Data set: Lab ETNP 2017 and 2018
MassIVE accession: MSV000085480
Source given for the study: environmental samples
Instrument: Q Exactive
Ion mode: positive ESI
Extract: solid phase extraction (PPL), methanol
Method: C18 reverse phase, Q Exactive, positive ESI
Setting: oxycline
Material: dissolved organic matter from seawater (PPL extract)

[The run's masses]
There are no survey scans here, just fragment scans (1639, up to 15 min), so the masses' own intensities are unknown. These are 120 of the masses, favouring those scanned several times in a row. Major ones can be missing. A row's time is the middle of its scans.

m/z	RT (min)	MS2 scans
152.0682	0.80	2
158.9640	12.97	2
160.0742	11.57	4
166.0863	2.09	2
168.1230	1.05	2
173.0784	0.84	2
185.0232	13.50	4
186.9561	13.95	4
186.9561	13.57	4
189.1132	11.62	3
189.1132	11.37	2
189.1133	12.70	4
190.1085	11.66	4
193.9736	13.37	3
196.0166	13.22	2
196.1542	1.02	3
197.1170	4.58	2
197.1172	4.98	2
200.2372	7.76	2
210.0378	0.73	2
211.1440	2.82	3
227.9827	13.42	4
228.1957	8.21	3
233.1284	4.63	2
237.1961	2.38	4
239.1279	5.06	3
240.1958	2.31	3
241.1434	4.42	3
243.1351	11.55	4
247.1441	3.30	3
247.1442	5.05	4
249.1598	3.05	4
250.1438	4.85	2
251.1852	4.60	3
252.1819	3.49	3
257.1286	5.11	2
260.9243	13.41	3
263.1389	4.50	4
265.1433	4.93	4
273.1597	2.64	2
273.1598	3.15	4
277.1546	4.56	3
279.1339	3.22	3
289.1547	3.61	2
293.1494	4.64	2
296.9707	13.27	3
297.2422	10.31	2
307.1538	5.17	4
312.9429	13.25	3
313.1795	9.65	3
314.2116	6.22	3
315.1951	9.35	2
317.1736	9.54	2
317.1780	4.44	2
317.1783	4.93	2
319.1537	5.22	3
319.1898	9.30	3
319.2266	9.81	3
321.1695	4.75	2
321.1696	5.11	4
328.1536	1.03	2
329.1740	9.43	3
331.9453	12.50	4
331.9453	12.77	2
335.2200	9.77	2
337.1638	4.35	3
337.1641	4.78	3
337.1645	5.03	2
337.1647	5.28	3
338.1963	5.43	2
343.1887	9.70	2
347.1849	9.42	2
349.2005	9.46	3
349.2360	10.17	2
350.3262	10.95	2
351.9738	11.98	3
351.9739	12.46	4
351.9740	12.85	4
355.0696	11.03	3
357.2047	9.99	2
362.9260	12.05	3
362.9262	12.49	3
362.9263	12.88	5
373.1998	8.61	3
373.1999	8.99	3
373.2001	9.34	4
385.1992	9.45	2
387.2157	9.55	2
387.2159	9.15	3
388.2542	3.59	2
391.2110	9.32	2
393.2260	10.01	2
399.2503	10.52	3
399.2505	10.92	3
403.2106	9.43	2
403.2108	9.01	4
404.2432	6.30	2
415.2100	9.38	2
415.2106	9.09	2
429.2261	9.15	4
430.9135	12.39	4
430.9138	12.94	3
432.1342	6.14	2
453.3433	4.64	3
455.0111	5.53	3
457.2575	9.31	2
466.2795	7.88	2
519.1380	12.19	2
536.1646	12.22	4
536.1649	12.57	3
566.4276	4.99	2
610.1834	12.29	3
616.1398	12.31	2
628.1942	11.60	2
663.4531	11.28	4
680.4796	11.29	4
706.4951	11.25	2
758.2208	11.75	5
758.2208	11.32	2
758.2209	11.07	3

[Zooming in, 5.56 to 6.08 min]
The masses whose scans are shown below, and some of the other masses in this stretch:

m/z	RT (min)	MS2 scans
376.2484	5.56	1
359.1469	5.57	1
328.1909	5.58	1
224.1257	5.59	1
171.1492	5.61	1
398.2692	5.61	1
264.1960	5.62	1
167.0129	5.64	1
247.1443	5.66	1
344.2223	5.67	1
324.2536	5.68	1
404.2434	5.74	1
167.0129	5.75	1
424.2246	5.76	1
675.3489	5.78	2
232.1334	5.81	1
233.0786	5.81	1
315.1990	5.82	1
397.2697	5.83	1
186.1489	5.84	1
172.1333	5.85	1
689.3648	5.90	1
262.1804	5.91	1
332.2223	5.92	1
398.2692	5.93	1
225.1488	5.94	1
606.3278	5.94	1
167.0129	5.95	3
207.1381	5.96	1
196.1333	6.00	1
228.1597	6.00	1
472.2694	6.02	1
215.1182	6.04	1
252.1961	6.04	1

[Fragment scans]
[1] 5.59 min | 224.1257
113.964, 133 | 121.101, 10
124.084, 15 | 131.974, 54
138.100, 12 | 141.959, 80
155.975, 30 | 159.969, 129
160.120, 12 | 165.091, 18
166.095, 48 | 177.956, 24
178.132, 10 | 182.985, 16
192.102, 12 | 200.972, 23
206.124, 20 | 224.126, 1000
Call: Reads as inorganic or metal-containing ion.

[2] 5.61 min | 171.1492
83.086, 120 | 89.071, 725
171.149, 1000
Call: Likely formula C9H18N2O ([M+H]+, ion C9H19N2O+).
Structure candidates for C9H18N2O [M+H]+, most likely first:
- 2-amino-N-cyclohexylpropanamide, CC(N)C(=O)NC1CCCCC1 0.08
- 2-(methylamino)-N-(1-methylcyclopentyl)acetamide, CNCC(=O)NC1(C)CCCC1 0.04
- 1-Cyclohexyl-3-ethylurea, CCNC(=O)NC1CCCCC1 0.04
- none of these 0.84
Peak assignments:
- 83.086 = C6H11+ (loss of C3H8N2O)
- 89.071 = C3H9N2O+ (loss of C6H10)
- 171.149 = C9H19N2O+ (precursor)

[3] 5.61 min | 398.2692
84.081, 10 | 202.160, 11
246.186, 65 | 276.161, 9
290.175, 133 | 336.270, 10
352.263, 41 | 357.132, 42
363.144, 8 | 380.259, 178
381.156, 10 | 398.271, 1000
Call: Composition C25H36NO3+; not identified further.
Peak assignments:
- 84.081 = C5H10N+
- 202.160 = C14H20N+
- 246.186 = C16H24NO+
- 290.175 = C17H24NO3+
- 352.263 = C24H34NO+ (loss of CH2O2)
- 380.259 = C25H34NO2+ (loss of H2O)
- 398.271 = C25H36NO3+ (precursor)

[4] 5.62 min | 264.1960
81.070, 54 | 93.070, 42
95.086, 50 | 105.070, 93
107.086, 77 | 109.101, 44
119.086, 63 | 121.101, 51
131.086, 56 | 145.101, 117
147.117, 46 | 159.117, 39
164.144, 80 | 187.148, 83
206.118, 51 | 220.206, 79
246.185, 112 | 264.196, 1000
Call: Composition C16H26NO2+; not identified further.
Peak assignments:
- 81.070 = C6H9+
- 93.070 = C7H9+
- 95.086 = C7H11+
- 105.070 = C8H9+
- 107.086 = C8H11+
- 109.101 = C8H13+
- 119.086 = C9H11+
- 121.101 = C9H13+
- 131.086 = C10H11+
- 145.101 = C11H13+
- 147.117 = C11H15+
- 159.117 = C12H15+
- 164.144 = C11H18N+
- 187.148 = C14H19+ (loss of C2H7NO2)
- 206.118 = C12H16NO2+ (loss of C4H10)
- 220.206 = C15H26N+ (loss of CO2)
- 246.185 = C16H24NO+ (loss of H2O)
- 264.196 = C16H26NO2+ (precursor)

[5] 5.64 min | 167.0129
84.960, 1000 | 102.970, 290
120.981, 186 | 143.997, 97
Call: Reads as inorganic or metal-containing ion.

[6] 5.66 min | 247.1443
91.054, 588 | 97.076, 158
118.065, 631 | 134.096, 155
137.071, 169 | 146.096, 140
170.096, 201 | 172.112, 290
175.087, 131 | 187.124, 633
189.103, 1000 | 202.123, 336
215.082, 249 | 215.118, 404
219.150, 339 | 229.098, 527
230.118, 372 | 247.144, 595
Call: Best ion formula, uncertain: C14H19N2O2+. A better scan would help confirm this.
Peak assignments:
- 91.054 = C7H7+
- 97.076 = C5H9N2+
- 118.065 = C8H8N+
- 134.096 = C9H12N+
- 137.071 = C7H9N2O+
- 146.096 = C10H12N+
- 170.096 = C12H12N+ (loss of C2H7NO2)
- 172.112 = C12H14N+ (loss of C2H5NO2)
- 175.087 = C10H11N2O+ (loss of C4H8O)
- 187.124 = C12H15N2+ (loss of C2H4O2)
- 189.103 = C11H13N2O+ (loss of C3H6O)
- 202.123 = C13H16NO+ (loss of CH3NO)
- 215.118 = C13H15N2O+ (loss of CH4O)
- 219.150 = C13H19N2O+ (loss of CO)
- 230.118 = C14H16NO2+ (loss of NH3)
- 247.144 = C14H19N2O2+ (precursor)

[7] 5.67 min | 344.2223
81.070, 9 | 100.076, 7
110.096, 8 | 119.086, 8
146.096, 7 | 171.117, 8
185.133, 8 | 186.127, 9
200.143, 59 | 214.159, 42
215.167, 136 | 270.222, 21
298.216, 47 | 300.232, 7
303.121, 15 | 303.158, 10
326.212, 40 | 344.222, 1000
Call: Composition C21H30NO3+; not identified further.
Peak assignments:
- 81.070 = C6H9+
- 100.076 = C5H10NO+
- 110.096 = C7H12N+
- 119.086 = C9H11+
- 146.096 = C10H12N+
- 171.117 = C13H15+
- 185.133 = C14H17+
- 186.127 = C13H16N+
- 200.143 = C14H18N+
- 214.159 = C15H20N+
- 215.167 = C15H21N+•
- 270.222 = C19H28N+ (loss of C2H2O3)
- 298.216 = C20H28NO+ (loss of CH2O2)
- 300.232 = C20H30NO+ (loss of CO2)
- 326.212 = C21H28NO2+ (loss of H2O)
- 344.222 = C21H30NO3+ (precursor)

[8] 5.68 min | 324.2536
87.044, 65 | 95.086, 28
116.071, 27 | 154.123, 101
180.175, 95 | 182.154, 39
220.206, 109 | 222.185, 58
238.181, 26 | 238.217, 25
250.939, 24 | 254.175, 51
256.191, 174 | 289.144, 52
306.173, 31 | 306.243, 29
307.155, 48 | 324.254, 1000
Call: Best ion formula, uncertain: C19H34NO3+.
Peak assignments:
- 87.044 = C4H7O2+
- 95.086 = C7H11+
- 116.071 = C5H10NO2+
- 154.123 = C9H16NO+
- 180.175 = C12H22N+
- 182.154 = C11H20NO+
- 220.206 = C15H26N+
- 222.185 = C14H24NO+
- 238.181 = C14H24NO2+ (loss of C5H10O)
- 238.217 = C15H28NO+ (loss of C4H6O2)
- 254.175 = C14H24NO3+ (loss of C5H10)
- 256.191 = C14H26NO3+ (loss of C5H8)
- 306.243 = C19H32NO2+ (loss of H2O)
- 324.254 = C19H34NO3+ (precursor)

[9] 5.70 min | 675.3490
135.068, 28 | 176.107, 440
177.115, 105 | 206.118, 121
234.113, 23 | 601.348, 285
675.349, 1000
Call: Tentative formulas, best first: C35H51N2O11+, score 0.20. Losses from the precursor: C2H2O3 to 601.348.

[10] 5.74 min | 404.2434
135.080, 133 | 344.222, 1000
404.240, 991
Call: Tentative formulas, best first: C23H34NO5+, score 0.71. Assuming C23H34NO5+: assigned ions: 344.222 C21H30NO3+, 135.080 C9H11O+. Losses from the precursor: C2H4O2 to 344.222.

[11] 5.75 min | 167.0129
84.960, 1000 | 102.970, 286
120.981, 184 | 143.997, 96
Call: Reads as inorganic or metal-containing ion.

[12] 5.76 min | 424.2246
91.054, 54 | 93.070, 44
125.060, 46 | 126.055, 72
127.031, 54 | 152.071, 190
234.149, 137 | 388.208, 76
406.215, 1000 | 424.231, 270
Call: Likely formula C23H34ClNO4 ([M+H]+, ion C23H35ClNO4+).
Peak assignments:
- 91.054 = C7H7+
- 93.070 = C7H9+
- 125.060 = C7H9O2+
- 126.055 = C6H8NO2+
- 127.031 = C7H8Cl+
- 152.071 = C8H10NO2+
- 234.149 = C14H20NO2+
- 406.215 = C23H33ClNO3+ (loss of H2O)

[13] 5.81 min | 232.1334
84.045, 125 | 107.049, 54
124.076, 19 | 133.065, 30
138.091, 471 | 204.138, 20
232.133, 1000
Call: Likely formula C14H17NO2 ([M+H]+, ion C14H18NO2+).
Peak assignments:
- 84.045 = C4H6NO+
- 107.049 = C7H7O+
- 124.076 = C7H10NO+
- 133.065 = C9H9O+ (loss of C5H9NO)
- 138.091 = C8H12NO+ (loss of C6H6O)
- 204.138 = C13H18NO+ (loss of CO)
- 232.133 = C14H18NO2+ (precursor)

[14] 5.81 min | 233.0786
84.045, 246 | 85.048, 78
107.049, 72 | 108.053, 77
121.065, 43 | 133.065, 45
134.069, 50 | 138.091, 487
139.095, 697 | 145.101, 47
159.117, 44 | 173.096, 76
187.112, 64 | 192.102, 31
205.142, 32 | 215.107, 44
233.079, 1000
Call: Best ion formula, uncertain: C11H14NaO4+. A better scan would help confirm this.

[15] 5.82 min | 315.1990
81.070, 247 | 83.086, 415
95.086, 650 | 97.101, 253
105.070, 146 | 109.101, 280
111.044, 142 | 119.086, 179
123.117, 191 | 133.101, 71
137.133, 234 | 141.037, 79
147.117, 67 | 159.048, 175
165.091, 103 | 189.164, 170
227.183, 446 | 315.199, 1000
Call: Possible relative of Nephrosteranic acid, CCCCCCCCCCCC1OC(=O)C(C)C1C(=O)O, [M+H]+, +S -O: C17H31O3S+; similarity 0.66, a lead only. Tentative formulas, best first: C17H31O3S+, score 0.46. Low-mass fragments fit 137.133 C10H17+, 123.117 C9H15+, 111.044 C6H7O2+, 109.101 C8H13+, 105.070 C8H9+, 97.101 C7H13+, 95.086 C7H11+, 83.086 C6H11+, 81.070 C6H9+.

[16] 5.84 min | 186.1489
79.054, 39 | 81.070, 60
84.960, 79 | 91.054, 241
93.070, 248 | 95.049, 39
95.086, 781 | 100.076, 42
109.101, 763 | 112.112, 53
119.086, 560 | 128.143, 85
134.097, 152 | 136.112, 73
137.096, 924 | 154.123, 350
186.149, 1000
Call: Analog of gabapentin (NCC1(CC(=O)O)CCCCC1); mass difference +14.0157, +CH2. 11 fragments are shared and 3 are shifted. Formula C10H19NO2, [M+H]+. Treat the relationship as a lead only.
Peak assignments:
- 79.054 = C6H7+
- 81.070 = C6H9+
- 91.054 = C7H7+
- 93.070 = C7H9+
- 95.086 = C7H11+ (loss of C3H9NO2)
- 109.101 = C8H13+ (loss of C2H7NO2)
- 112.112 = C7H14N+ (loss of C3H6O2)
- 119.086 = C9H11+
- 136.112 = C9H14N+
- 137.096 = C9H13O+
- 154.123 = C9H16NO+ (loss of CH4O)
- 186.149 = C10H20NO2+ (precursor)

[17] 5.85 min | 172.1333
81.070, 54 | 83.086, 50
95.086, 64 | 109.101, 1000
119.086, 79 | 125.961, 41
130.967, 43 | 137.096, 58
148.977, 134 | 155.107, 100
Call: Likely formula C9H14O2 ([M+NH4]+, ion C9H18NO2+).
Peak assignments:
- 81.070 = C6H9+ (loss of C3H9NO2)
- 83.086 = C6H11+ (loss of C3H7NO2)
- 95.086 = C7H11+ (loss of C2H7NO2)
- 109.101 = C8H13+ (loss of CH5NO2)
- 119.086 = C9H11+ (loss of 2 H2O + NH3)
- 137.096 = C9H13O+ (loss of H2O + NH3)
- 155.107 = C9H15O2+ (loss of NH3)

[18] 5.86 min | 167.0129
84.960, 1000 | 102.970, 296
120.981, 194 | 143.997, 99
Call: Reads as inorganic or metal-containing ion.

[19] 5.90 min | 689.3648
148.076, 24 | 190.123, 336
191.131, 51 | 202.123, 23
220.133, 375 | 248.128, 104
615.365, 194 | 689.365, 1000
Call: Tentative formulas, best first: C36H53N2O11+, score 0.13. Losses from the precursor: C2H2O3 to 615.365.

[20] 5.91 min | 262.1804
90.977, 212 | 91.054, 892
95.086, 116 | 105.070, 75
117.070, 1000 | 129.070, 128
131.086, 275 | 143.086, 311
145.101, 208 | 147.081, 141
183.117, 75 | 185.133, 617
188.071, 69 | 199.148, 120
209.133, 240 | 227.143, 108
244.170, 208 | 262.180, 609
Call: Composition C16H24NO2+; not identified further.
Peak assignments:
- 91.054 = C7H7+
- 95.086 = C7H11+
- 105.070 = C8H9+
- 117.070 = C9H9+
- 129.070 = C10H9+
- 131.086 = C10H11+
- 143.086 = C11H11+
- 145.101 = C11H13+
- 147.081 = C10H11O+
- 183.117 = C14H15+
- 185.133 = C14H17+ (loss of C2H7NO2)
- 199.148 = C15H19+ (loss of CH5NO2)
- 209.133 = C16H17+ (loss of 2 H2O + NH3)
- 227.143 = C16H19O+ (loss of H2O + NH3)
- 244.170 = C16H22NO+ (loss of H2O)
- 262.180 = C16H24NO2+ (precursor)

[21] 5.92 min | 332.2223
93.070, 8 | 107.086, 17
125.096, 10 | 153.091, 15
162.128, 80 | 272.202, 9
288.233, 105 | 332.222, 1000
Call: Composition C20H30NO3+; not identified further.
Peak assignments:
- 93.070 = C7H9+
- 107.086 = C8H11+
- 125.096 = C8H13O+
- 153.091 = C9H13O2+
- 162.128 = C11H16N+
- 288.233 = C19H30NO+ (loss of CO2)
- 332.222 = C20H30NO3+ (precursor)

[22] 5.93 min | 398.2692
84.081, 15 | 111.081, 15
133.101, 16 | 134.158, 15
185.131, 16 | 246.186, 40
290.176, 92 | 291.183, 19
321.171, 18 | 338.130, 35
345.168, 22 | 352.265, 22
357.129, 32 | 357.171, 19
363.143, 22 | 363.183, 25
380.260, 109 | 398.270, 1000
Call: Best ion formula, uncertain: C25H36NO3+.

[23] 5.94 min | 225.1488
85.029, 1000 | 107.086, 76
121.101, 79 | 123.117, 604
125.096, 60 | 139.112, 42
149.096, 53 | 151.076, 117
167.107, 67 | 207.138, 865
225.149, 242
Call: Likely formula C13H20O3 ([M+H]+, ion C13H21O3+).
Peak assignments:
- 85.029 = C4H5O2+
- 107.086 = C8H11+
- 121.101 = C9H13+
- 123.117 = C9H15+
- 125.096 = C8H13O+
- 139.112 = C9H15O+ (loss of C4H6O2)
- 149.096 = C10H13O+ (loss of C3H8O2)
- 151.076 = C9H11O2+ (loss of C4H10O)
- 167.107 = C10H15O2+ (loss of C3H6O)
- 207.138 = C13H19O2+ (loss of H2O)
- 225.149 = C13H21O3+ (precursor)

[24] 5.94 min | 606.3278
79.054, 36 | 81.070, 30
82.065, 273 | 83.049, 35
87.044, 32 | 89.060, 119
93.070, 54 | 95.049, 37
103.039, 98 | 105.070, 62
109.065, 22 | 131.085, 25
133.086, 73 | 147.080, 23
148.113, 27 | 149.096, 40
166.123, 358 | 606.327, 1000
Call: Tentative formulas, best first: C32H48NO10+, score 0.52. Assuming C32H48NO10+: assigned ions: 166.123 C10H16NO+, 149.096 C10H13O+, 147.080 C10H11O+, 133.086 C6H13O3+, 131.085 C10H11+, 109.065 C7H9O+, 105.070 C8H9+, 103.039 C4H7O3+, 95.049 C6H7O+, 93.070 C7H9+, 89.060 C4H9O2+, 87.044 C4H7O2+, 83.049 C5H7O+, 81.070 C6H9+, 79.054 C6H7+.

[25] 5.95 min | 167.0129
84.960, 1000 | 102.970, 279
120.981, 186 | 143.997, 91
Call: Reads as inorganic or metal-containing ion.

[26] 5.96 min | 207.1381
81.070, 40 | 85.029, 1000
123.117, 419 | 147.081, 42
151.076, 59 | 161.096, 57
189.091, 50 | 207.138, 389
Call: Appears at about the same time as scan 23, and together they fit one molecule, C13H20O3, as [M+H]+ there and [M+H-H2O]+ here. So this ion is probably C13H19O2+.
Peak assignments:
- 81.070 = C6H9+
- 85.029 = C4H5O2+
- 123.117 = C9H15+ (loss of C4H4O2)
- 147.081 = C10H11O+ (loss of C3H8O)
- 151.076 = C9H11O2+ (loss of C4H8)
- 161.096 = C11H13O+ (loss of C2H6O)
- 207.138 = C13H19O2+ (precursor)

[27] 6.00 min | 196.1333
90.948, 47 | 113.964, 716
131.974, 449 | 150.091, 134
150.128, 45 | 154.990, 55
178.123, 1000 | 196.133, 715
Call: Composition C11H18NO2+; not identified further.

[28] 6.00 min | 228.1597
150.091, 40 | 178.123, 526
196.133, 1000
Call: Composition C12H22NO3+; not identified further.
Peak assignments:
- 150.091 = C9H12NO+
- 178.123 = C11H16NO+
- 196.133 = C11H18NO2+ (loss of CH4O)

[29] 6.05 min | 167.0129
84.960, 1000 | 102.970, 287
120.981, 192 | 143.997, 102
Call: Reads as inorganic or metal-containing ion.

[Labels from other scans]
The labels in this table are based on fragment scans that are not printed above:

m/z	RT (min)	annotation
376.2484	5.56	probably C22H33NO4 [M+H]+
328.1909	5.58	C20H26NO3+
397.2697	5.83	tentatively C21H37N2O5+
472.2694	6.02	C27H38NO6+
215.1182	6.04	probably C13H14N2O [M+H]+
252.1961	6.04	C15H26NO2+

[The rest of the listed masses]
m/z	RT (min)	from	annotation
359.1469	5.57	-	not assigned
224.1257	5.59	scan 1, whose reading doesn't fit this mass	not assigned
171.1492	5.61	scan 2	probably C9H18N2O [M+H]+
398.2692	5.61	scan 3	C25H36NO3+
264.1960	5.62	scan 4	C16H26NO2+
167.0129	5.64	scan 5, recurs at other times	probably an inorganic or metal-containing ion (perhaps background, or a peak's tail)
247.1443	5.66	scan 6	tentatively C14H19N2O2+
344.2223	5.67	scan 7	C21H30NO3+
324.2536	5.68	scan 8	tentatively C19H34NO3+
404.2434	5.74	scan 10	not assigned
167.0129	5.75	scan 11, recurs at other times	probably an inorganic or metal-containing ion (perhaps background, or a peak's tail)
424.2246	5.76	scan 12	probably C23H34ClNO4 [M+H]+
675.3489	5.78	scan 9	not assigned
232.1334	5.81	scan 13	probably C14H17NO2 [M+H]+
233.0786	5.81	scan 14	tentatively C11H14NaO4+
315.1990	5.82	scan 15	not assigned
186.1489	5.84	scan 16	probably C10H19NO2 [M+H]+
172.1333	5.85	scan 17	probably C9H14O2 [M+NH4]+
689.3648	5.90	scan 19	not assigned
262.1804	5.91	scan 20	C16H24NO2+
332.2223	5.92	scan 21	C20H30NO3+
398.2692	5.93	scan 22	tentatively C25H36NO3+
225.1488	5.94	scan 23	probably C13H20O3 [M+H]+
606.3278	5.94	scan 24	not assigned
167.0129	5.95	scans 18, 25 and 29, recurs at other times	probably an inorganic or metal-containing ion (perhaps background, or a peak's tail)
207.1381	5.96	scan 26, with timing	probably [M+H-H2O]+ of the molecule that gives 225.1488 (C13H20O3)
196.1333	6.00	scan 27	probably C11H18NO2+
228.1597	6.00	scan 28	C12H22NO3+

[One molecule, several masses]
- At 5.94 min, 2 masses probably come from one molecule, C13H20O3: 225.1488 [M+H]+ and 207.1381 [M+H-H2O]+.